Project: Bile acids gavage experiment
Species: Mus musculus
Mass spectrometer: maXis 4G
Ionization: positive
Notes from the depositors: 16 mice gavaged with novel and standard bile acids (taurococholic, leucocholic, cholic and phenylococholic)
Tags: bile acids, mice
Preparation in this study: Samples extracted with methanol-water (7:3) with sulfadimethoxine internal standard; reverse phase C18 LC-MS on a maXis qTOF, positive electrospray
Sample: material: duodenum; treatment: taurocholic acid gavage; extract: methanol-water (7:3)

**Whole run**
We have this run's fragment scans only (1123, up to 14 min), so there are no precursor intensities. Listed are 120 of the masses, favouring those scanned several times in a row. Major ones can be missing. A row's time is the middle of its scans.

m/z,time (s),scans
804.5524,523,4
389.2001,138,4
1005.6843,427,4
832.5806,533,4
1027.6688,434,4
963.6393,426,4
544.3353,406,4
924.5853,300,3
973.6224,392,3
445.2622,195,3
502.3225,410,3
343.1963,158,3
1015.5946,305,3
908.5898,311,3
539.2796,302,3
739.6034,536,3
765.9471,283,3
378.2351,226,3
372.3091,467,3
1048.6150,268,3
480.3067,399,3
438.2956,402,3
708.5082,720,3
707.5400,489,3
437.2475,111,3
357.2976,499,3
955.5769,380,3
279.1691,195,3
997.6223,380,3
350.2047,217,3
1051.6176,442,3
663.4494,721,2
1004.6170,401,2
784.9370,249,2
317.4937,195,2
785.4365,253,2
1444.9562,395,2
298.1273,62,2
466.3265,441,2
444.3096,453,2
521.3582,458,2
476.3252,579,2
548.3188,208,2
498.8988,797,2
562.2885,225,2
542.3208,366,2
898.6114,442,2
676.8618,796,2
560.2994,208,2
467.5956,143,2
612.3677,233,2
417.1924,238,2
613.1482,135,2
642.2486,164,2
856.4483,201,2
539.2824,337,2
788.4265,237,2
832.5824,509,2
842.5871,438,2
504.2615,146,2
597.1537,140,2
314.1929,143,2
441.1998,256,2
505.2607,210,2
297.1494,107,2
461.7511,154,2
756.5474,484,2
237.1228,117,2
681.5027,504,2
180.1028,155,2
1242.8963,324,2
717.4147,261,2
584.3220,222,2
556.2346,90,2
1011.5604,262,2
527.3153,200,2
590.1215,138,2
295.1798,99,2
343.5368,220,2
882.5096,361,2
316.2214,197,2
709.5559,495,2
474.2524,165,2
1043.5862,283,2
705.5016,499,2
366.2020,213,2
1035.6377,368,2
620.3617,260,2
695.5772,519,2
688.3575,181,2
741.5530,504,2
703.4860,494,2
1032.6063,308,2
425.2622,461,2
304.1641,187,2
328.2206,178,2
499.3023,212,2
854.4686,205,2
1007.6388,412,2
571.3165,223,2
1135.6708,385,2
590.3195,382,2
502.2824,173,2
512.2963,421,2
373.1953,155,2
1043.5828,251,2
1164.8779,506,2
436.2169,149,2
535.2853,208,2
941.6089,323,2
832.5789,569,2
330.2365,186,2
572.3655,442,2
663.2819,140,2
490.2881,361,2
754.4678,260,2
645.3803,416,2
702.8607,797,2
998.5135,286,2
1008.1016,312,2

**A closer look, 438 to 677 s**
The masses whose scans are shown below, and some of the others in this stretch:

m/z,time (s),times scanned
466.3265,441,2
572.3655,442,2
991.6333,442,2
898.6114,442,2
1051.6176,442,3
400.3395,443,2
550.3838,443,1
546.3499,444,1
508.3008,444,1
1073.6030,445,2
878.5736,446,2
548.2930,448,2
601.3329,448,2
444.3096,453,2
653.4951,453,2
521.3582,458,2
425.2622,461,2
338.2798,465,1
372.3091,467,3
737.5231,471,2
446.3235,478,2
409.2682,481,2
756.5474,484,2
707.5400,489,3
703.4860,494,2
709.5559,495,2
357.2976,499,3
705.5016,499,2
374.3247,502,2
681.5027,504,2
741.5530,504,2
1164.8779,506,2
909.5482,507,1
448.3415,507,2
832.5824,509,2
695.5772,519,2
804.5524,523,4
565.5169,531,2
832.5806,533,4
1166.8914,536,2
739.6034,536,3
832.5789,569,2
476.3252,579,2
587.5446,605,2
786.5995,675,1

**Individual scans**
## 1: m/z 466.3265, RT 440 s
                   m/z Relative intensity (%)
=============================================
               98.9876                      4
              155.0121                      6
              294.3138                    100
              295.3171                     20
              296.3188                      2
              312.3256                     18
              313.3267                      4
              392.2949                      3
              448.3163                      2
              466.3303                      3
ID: The ion is C23H49NO6P+. Likely class: Glycerophospholipids.
Assigned peaks:
294.3138 C20H40N+
312.3256 C20H42NO+
466.3303 C23H49NO6P+ (precursor)

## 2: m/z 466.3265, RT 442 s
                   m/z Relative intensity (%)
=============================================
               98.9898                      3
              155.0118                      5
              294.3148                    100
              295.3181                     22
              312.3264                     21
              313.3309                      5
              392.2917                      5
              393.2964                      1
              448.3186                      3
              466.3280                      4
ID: The ion is C23H49NO6P+. Likely class: Glycerophospholipids.
Assigned peaks:
155.0118 C3H8O5P+
294.3148 C20H40N+
312.3264 C20H42NO+
392.2917 C20H43NO4P+
466.3280 C23H49NO6P+ (precursor)

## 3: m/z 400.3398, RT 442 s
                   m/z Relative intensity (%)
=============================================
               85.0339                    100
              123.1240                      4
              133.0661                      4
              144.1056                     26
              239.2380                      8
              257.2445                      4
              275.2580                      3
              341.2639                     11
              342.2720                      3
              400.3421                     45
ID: The ion is C23H46NO4+. A better scan would help confirm this. Some main peaks are unassigned, so the spectrum may be mixed.

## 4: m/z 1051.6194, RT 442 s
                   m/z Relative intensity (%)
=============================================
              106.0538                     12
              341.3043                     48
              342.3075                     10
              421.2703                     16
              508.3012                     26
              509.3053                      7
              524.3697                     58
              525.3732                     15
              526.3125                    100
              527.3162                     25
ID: Ion formula probably C48H97N2O18P2+. Some main peaks are unassigned, so the spectrum may be mixed.

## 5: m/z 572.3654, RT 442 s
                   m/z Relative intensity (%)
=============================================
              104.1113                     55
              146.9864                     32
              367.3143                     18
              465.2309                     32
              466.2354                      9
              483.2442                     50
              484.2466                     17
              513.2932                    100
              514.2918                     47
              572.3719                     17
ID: A weak lead: LPC 20:1, C28H56NO7P, [M+Na]+. A better scan would help confirm this.
Assigned peaks:
513.2932 C25H47NaO7P+
514.2918 C24H46NNaO7P+
572.3719 C28H56NNaO7P+ (precursor)

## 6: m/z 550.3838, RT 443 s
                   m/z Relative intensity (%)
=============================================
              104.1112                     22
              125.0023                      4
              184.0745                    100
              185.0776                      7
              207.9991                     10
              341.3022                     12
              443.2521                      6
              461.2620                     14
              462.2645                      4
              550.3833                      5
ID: Appears at about the same time as scan 5, and the two masses fit one molecule, C28H56NO7P, as [M+Na]+ there and [M+H]+ here. Lipid LPC 20:1 (C28H56NO7P, [M+H]+); chains and positions are not fixed.
Assigned peaks:
184.0745 C5H15NO4P+
550.3833 C28H57NO7P+ (precursor)

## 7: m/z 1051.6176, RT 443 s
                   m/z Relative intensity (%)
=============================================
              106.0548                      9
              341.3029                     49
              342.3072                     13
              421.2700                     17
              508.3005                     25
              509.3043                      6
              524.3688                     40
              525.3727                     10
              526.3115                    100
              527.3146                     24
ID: The ion is C48H97N2O18P2+. Some main peaks are unassigned, so the spectrum may be mixed.

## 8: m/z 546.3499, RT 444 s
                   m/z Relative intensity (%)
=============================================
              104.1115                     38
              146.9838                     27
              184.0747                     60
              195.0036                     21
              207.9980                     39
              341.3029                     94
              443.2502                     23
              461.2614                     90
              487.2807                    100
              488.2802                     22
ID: Likely the lipid LPC 18:0 (C26H54NO7P, [M+Na]+).
Assigned peaks:
146.9838 C4H4O4P+
195.0036 C3H9NaO6P+
207.9980 C3H8NNaO6P+
461.2614 C21H43NaO7P+
487.2807 C23H45NaO7P+

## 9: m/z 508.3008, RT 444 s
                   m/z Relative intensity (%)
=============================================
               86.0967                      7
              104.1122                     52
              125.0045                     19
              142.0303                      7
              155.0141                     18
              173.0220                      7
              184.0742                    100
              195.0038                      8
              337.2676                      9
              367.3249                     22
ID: Ion formula probably C24H47NO8P+. Likely class: Glycerophospholipids.
Assigned peaks:
86.0967 C5H12N+
173.0220 C3H10O6P+
184.0742 C5H15NO4P+

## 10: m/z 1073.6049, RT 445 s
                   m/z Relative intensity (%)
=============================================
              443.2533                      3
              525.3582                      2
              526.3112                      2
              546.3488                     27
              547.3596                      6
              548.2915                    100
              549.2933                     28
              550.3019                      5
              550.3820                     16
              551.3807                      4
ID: The ion is C48H96N2NaO18P2+. This ion alone may not settle the call. Some main peaks are unassigned, so the spectrum may be mixed.

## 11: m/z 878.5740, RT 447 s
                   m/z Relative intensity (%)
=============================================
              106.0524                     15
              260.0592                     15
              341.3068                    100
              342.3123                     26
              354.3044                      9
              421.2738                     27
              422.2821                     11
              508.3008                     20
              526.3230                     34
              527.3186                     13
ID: Ion formula probably C45H85NO13P+. A better scan would help confirm this.
Assigned peaks:
260.0592 C14H13O3P+•
341.3068 C21H41O3+
508.3008 C24H47NO8P+
527.3186 C28H47O9+

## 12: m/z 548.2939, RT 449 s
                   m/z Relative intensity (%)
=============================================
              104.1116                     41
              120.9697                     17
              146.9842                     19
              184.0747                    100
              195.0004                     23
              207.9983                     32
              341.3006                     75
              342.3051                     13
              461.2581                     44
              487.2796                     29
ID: Ion formula probably C24H48NNaO9P+.
Assigned peaks:
120.9697 C2H2O4P+
146.9842 C4H4O4P+
207.9983 C3H8NNaO6P+
487.2796 C23H45NaO7P+

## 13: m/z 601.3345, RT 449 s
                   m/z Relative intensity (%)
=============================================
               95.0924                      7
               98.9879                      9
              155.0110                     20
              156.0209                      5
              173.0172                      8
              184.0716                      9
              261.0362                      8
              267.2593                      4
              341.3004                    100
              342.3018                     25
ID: Ion formula probably C27H54O12P+. A better scan would help confirm this.

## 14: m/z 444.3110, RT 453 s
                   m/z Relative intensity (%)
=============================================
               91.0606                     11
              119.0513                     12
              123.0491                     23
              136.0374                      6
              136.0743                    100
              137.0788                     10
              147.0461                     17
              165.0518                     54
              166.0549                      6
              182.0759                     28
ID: The ion is C27H42NO4+. A better scan would help confirm this. Some main peaks are unassigned, so the spectrum may be mixed.

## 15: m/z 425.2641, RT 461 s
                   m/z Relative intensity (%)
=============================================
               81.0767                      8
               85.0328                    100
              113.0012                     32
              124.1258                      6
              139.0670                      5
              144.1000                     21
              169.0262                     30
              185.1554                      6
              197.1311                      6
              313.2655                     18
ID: Ion formula probably C20H42O7P+. A better scan would help confirm this. Some main peaks are unassigned, so the spectrum may be mixed.

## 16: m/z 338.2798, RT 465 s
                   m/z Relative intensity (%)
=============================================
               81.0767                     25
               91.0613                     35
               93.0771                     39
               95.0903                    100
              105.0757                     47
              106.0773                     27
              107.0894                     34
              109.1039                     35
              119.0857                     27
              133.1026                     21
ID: Low-mass fragments fit 119.0857 C9H11+.

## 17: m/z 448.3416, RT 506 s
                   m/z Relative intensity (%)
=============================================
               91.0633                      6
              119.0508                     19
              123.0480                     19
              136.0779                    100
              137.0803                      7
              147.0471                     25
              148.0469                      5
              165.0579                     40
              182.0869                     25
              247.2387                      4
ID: [M+H]+ of C27H45NO4; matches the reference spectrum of CCCCCCCCCCCCCCCCCC(=O)NC(Cc1ccc(O)cc1)C(=O)O. Branching and double-bond position are not determined by this spectrum.
Assigned peaks:
165.0579 C12H7N+•

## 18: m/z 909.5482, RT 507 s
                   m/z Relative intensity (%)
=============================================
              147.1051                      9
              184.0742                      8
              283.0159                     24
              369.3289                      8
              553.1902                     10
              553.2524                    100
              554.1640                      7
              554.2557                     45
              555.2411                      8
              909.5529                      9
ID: Not annotated.

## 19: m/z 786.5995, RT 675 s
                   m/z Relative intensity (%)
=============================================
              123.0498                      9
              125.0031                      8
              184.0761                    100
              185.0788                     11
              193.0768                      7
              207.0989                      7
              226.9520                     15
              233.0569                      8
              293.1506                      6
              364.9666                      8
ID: The ion is C44H85NO8P+. Likely class: Glycerophospholipids.
Assigned peaks:
184.0761 C12H10NO+
233.0569 C9H14O5P+
293.1506 C13H26O5P+

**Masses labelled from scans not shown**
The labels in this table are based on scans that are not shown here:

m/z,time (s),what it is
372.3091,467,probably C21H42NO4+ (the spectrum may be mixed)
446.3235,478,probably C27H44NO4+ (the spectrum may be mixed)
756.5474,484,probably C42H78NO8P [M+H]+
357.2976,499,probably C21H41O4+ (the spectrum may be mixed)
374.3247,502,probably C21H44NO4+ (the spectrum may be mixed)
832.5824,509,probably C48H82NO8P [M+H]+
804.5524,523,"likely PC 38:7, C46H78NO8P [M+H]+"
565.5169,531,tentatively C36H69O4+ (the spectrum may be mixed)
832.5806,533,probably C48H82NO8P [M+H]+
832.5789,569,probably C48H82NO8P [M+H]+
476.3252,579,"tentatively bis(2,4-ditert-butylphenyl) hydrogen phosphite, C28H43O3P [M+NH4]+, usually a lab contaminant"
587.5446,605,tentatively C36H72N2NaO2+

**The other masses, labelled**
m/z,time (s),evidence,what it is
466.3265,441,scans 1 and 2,C23H49NO6P+
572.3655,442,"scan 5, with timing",probably [M+Na]+ of the molecule that gives 550.3838 (LPC 20:1)
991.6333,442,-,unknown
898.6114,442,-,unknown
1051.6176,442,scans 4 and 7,tentatively C48H97N2O18P2+ (the spectrum may be mixed)
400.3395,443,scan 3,probably C23H46NO4+ (the spectrum may be mixed)
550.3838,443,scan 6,"LPC 20:1, C28H56NO7P [M+H]+"
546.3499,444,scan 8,"likely LPC 18:0, C26H54NO7P [M+Na]+"
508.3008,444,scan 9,tentatively C24H47NO8P+
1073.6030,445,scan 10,probably C48H96N2NaO18P2+ (the spectrum may be mixed)
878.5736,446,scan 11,tentatively C45H85NO13P+
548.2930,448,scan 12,tentatively C24H48NNaO9P+
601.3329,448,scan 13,tentatively C27H54O12P+
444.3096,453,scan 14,probably C27H42NO4+ (the spectrum may be mixed)
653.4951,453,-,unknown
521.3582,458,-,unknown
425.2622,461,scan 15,tentatively C20H42O7P+ (the spectrum may be mixed)
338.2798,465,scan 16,unknown
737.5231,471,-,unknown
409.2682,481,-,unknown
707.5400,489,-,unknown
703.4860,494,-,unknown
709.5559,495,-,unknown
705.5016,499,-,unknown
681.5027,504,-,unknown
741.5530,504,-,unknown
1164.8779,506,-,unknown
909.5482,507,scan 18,unknown
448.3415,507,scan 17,"putatively CCCCCCCCCCCCCCCCCC(=O)NC(Cc1ccc(O)cc1)C(=O)O or an isomer, C27H45NO4 [M+H]+"
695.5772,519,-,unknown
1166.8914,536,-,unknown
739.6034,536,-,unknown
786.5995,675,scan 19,C44H85NO8P+

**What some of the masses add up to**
- At 443 s, 2 masses probably come from one molecule, LPC 20:1 (C28H56NO7P): 550.3838 [M+H]+ and 572.3655 [M+Na]+.